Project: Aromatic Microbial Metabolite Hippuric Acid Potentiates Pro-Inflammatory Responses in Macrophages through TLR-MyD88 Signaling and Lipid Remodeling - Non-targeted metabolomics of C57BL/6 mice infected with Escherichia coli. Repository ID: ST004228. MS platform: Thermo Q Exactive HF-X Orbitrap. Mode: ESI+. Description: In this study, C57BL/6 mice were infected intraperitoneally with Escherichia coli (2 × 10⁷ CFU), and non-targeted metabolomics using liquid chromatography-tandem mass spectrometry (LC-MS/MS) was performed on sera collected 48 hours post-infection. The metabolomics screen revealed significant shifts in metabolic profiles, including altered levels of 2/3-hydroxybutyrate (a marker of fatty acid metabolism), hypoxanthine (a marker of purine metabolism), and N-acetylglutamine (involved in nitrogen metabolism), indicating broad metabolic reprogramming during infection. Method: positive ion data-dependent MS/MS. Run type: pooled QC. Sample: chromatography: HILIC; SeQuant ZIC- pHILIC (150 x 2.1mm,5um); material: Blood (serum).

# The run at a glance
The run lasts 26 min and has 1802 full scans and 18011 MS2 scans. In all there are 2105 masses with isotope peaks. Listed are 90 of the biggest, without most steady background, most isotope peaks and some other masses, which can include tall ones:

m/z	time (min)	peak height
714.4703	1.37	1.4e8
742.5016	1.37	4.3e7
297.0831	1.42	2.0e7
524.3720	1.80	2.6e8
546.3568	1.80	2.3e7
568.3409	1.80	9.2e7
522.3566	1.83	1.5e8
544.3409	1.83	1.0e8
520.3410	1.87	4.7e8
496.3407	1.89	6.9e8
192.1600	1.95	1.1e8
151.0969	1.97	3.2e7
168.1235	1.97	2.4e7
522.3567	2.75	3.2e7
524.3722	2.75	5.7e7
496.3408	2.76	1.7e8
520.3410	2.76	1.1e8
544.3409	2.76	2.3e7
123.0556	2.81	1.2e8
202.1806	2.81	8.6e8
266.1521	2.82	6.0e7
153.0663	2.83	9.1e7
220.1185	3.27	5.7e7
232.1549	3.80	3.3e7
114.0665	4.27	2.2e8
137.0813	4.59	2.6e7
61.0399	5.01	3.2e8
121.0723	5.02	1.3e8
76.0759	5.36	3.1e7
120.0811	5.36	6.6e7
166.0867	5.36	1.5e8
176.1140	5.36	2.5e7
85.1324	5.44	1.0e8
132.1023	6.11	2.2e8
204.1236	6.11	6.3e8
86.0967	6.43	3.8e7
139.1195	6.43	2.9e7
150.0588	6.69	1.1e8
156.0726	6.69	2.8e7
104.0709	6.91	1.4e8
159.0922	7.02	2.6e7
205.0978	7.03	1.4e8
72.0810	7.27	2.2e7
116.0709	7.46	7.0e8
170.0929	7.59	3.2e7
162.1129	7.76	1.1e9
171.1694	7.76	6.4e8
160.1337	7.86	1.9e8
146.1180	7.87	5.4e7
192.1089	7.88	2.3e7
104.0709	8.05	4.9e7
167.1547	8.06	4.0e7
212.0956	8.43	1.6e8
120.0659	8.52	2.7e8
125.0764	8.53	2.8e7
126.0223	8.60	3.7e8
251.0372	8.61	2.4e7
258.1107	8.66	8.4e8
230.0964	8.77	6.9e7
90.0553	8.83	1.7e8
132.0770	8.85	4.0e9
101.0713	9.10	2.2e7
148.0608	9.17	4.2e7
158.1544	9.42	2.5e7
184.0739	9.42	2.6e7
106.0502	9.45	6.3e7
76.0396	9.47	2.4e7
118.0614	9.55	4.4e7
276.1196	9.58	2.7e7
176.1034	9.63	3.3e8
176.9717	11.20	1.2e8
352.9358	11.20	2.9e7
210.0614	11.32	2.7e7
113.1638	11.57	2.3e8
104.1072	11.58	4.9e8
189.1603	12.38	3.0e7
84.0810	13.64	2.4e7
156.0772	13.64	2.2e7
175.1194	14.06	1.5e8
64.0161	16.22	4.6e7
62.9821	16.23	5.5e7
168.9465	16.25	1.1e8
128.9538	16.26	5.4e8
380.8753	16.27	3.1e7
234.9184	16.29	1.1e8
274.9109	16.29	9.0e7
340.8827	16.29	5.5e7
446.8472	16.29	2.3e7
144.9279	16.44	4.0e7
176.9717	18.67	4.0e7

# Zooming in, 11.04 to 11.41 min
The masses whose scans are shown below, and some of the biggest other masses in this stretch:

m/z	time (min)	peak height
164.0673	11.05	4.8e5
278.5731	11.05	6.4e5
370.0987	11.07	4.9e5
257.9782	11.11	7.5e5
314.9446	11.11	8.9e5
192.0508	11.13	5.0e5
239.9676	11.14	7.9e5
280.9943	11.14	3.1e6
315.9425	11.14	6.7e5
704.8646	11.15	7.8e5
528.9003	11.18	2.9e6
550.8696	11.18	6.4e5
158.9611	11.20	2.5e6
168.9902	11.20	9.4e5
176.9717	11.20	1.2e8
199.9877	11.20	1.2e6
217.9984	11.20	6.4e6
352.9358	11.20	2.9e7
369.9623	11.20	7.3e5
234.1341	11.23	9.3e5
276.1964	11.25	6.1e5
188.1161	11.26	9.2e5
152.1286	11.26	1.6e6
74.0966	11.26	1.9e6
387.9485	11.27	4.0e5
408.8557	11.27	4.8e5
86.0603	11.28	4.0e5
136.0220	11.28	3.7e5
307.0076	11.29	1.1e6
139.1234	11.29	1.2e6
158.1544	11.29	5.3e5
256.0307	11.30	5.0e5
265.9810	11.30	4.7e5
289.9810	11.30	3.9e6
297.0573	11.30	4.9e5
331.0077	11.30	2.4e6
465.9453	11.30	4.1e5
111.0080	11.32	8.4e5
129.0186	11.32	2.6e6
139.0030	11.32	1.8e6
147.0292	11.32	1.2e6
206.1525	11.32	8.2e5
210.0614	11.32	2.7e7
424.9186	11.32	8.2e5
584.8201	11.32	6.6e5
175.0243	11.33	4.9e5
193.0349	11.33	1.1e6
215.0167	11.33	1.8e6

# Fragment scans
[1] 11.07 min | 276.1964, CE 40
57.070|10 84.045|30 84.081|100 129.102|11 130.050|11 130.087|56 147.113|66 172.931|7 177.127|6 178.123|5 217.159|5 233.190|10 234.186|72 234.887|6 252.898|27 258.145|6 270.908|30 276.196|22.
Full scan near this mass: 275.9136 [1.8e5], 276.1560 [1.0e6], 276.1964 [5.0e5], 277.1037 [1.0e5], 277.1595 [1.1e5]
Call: The ion is C17H26NO2+. This scan alone may not settle the call. (p = 0.91) The spectrum may be mixed.
Peaks:
  276.196 C17H26NO2+ (precursor)
  234.186 C15H24NO+ (loss of C2H2O)
  233.190 C16H25O+ (loss of HNCO)
  217.159 C15H21O+ (loss of C2H5NO)
  178.123 C11H16NO+ (loss of C6H10O)
  177.127 C12H17O+ (loss of C5H9NO)
  130.087 C6H12NO2+
  84.081 C5H10N+
  84.045 C4H6NO+
  57.070 C4H9+

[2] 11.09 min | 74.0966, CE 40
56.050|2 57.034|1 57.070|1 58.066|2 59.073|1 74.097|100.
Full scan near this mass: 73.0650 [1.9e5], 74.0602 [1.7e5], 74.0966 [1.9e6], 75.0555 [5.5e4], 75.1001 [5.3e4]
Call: The ion is C4H12N+. (p = 1.00). Class: Organonitrogen compounds.
Peaks:
  74.097 C4H12N+ (precursor)
  58.066 C3H8N+ (loss of CH4)
  57.070 C4H9+ (loss of NH3)

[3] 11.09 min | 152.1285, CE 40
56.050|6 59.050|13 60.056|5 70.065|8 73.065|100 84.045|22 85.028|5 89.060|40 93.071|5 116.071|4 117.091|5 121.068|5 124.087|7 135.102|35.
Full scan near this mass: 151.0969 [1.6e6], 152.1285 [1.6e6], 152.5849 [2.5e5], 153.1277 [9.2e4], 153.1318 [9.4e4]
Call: [M+NH4]+ of C6H14O3; a weak lead is 2-(2-Ethoxyethoxy)ethanol, CCOCCOCCO or something close to it. (p = 0.52). Class: Organooxygen compounds.
Peaks:
  135.102 C6H15O3+ (loss of NH3)
  117.091 C6H13O2+ (loss of H2O + NH3)
  89.060 C4H9O2+
  73.065 C4H9O+
  59.050 C3H7O+
Candidates for C6H14O3 [M+NH4]+, with the chance of each:
  2-(2-Ethoxyethoxy)ethanol, CCOCCOCCO, p=0.47
  none of these, p=0.53

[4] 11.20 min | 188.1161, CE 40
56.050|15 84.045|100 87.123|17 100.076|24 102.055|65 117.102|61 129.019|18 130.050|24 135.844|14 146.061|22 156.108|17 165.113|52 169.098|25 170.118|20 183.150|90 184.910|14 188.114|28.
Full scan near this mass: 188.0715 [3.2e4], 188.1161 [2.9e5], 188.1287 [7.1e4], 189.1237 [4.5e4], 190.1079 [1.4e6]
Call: Low-mass fragments fit 130.050 C5H8NO3+, 117.102 C5H13N2O+, 56.050 C3H6N+. No formula scored well. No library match.

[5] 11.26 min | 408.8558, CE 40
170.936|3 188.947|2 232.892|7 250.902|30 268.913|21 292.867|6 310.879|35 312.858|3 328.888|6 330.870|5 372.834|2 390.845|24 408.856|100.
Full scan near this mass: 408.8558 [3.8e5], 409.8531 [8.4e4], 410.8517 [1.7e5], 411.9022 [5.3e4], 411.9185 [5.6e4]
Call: Reads as inorganic or metal-containing ion. (p = 0.80)

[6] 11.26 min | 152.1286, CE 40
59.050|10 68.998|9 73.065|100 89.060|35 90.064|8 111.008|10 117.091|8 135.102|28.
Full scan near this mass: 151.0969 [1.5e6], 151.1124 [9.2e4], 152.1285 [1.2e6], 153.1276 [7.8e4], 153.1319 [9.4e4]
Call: [M+NH4]+ of C6H14O3; a weak lead is 2-(2-Ethoxyethoxy)ethanol, CCOCCOCCO or something close to it. (p = 0.52). Class: Organooxygen compounds.
Peaks:
  135.102 C6H15O3+ (loss of NH3)
  117.091 C6H13O2+ (loss of H2O + NH3)
  89.060 C4H9O2+
  73.065 C4H9O+
  59.050 C3H7O+
Candidates for C6H14O3 [M+NH4]+, with the chance of each:
  2-(2-Ethoxyethoxy)ethanol, CCOCCOCCO, p=0.47
  none of these, p=0.53

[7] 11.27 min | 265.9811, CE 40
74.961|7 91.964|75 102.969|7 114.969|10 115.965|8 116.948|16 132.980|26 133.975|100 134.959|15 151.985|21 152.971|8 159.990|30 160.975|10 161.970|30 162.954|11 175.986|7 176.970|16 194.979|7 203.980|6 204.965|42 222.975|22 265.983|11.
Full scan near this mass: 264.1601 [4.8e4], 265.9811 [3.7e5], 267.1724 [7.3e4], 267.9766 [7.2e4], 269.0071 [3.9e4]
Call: Reads as inorganic or metal-containing ion. (p = 0.80)

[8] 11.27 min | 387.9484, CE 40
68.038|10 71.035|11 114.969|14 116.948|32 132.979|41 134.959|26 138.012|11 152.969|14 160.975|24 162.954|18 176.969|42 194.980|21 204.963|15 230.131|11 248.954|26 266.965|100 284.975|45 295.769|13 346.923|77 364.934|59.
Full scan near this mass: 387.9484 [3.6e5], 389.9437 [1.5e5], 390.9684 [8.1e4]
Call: Reads as inorganic or metal-containing ion. (p = 0.65)

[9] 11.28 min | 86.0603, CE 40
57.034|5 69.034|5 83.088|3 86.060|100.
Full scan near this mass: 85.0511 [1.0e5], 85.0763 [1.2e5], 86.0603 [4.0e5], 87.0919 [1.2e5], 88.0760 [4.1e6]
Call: The ion is C4H8NO+. (p = 0.99).
Peaks:
  86.060 C4H8NO+ (precursor)
  69.034 C4H5O+ (loss of NH3)
  57.034 C3H5O+ (loss of CH3N)

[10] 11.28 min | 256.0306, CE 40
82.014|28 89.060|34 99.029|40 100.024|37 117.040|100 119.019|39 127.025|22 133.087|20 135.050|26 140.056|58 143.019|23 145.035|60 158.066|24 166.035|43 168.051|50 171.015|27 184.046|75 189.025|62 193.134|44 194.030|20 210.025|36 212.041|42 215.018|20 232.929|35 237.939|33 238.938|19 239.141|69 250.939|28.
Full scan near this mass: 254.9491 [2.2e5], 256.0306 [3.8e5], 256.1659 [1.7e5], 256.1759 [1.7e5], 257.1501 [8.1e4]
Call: Precursor loses CO2 to 212.041, CH2O2 to 210.025. No formula scored well. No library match. The spectrum may be mixed.

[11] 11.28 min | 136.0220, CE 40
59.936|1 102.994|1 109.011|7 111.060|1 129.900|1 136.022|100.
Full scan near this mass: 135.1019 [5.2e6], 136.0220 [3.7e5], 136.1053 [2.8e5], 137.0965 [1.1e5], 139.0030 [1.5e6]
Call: The ion is C7H6NS+. (p = 0.92).
Peaks:
  136.022 C7H6NS+ (precursor)
  109.011 C6H5S+ (loss of HCN)

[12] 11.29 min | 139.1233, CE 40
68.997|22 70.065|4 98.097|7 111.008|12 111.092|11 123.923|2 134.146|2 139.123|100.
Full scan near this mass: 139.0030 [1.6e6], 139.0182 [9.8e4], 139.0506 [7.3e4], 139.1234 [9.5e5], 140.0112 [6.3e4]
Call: Ion formula probably C8H15N2+. The spectrum may be mixed.

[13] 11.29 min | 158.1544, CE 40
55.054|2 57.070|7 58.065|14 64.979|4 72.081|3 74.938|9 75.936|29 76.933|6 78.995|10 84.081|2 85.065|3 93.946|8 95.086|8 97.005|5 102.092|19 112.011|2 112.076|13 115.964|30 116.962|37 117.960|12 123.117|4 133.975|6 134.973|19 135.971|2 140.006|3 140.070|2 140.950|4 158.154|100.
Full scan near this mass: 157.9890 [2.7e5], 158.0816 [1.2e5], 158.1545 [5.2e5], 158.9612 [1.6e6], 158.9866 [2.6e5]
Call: Ion formula probably C9H20NO+.

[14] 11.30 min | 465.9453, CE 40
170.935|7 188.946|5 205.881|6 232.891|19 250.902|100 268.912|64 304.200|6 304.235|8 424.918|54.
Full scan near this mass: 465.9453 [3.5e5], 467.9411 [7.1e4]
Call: Reads as inorganic or metal-containing ion. (p = 0.65)

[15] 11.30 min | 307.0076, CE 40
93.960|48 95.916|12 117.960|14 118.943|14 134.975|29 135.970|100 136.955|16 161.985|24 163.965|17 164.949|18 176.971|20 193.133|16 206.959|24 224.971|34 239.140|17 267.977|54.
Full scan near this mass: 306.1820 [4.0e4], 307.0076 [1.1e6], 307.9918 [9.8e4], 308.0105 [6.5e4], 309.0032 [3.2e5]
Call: Reads as inorganic or metal-containing ion. (p = 0.65)

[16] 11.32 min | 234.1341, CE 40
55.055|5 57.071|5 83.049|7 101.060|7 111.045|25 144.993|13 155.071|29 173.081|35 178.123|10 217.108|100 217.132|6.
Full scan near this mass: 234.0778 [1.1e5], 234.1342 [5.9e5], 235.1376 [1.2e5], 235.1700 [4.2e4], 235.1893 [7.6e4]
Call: The ion is C10H20NO5+. (p = 1.00).
Peaks:
  217.108 C10H17O5+ (loss of NH3)
  173.081 C8H13O4+ (loss of C2H7NO)
  155.071 C8H11O3+
  111.045 C6H7O2+
  101.060 C5H9O2+
  83.049 C5H7O+
  57.071 C4H9+
  55.055 C4H7+

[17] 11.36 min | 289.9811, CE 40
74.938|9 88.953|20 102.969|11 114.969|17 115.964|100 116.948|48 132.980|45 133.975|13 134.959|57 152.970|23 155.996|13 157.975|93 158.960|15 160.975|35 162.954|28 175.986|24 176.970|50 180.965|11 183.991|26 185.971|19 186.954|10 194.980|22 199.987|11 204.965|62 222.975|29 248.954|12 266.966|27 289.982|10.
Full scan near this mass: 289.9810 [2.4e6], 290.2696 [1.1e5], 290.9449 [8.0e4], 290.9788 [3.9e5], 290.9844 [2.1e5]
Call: Reads as inorganic or metal-containing ion. (p = 0.80)

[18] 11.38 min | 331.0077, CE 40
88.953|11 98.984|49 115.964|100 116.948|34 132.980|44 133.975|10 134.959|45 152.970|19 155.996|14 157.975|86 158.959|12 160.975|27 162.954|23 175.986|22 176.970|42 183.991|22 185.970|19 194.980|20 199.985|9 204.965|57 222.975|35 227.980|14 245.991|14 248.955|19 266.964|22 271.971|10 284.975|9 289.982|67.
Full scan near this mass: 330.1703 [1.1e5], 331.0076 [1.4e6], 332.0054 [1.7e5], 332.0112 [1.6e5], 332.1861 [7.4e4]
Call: Reads as inorganic or metal-containing ion. (p = 0.80)

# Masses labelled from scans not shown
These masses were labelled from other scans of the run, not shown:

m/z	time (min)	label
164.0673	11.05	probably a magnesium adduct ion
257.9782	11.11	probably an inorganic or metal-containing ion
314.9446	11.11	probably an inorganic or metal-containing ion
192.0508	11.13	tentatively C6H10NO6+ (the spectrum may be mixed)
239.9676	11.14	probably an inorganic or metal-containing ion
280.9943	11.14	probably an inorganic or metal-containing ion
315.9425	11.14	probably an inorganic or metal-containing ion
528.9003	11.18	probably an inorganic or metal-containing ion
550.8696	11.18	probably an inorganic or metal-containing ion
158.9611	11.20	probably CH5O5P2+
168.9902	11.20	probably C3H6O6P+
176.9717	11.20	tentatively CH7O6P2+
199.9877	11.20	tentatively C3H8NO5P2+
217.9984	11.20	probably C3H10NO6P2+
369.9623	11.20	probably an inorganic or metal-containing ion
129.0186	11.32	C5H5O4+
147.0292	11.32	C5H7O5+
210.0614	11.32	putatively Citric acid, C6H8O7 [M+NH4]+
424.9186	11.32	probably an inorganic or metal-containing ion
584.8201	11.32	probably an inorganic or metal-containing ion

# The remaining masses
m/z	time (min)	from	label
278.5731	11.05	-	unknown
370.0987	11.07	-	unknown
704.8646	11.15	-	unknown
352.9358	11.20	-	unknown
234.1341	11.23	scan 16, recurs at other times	C10H20NO5+ (perhaps background, or a peak's tail)
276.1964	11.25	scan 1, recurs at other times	probably C17H26NO2+ (the spectrum may be mixed) (perhaps background, or a peak's tail)
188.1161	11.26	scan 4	unknown
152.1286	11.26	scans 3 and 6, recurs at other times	tentatively 2-(2-Ethoxyethoxy)ethanol or an isomer, C6H14O3 [M+NH4]+, usually a lab contaminant (perhaps background, or a peak's tail)
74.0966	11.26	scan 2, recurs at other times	C4H12N+ (perhaps background, or a peak's tail)
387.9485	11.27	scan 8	probably an inorganic or metal-containing ion
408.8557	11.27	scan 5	probably an inorganic or metal-containing ion
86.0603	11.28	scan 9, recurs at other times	C4H8NO+ (perhaps background, or a peak's tail)
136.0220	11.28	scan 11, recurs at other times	C7H6NS+ (perhaps background, or a peak's tail)
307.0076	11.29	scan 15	probably an inorganic or metal-containing ion
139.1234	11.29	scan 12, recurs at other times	tentatively C8H15N2+ (the spectrum may be mixed) (perhaps background, or a peak's tail)
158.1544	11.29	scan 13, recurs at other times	tentatively C9H20NO+ (perhaps background, or a peak's tail)
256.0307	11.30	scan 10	unknown
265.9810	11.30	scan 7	probably an inorganic or metal-containing ion
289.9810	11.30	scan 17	probably an inorganic or metal-containing ion
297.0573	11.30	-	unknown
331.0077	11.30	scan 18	probably an inorganic or metal-containing ion
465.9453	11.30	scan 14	probably an inorganic or metal-containing ion
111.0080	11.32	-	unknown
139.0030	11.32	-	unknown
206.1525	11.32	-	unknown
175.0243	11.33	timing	probably [M+H-H2O]+ of the molecule that gives 210.0614 (putatively Citric acid)
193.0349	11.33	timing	probably [M+H]+ of the molecule that gives 210.0614 (putatively Citric acid)
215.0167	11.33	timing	probably [M+Na]+ of the molecule that gives 210.0614 (putatively Citric acid)

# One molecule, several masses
- At 11.32 min, 4 masses probably come from one molecule, putatively Citric acid (C6H8O7): 210.0614 [M+NH4]+, 193.0349 [M+H]+, 215.0167 [M+Na]+ and 175.0243 [M+H-H2O]+.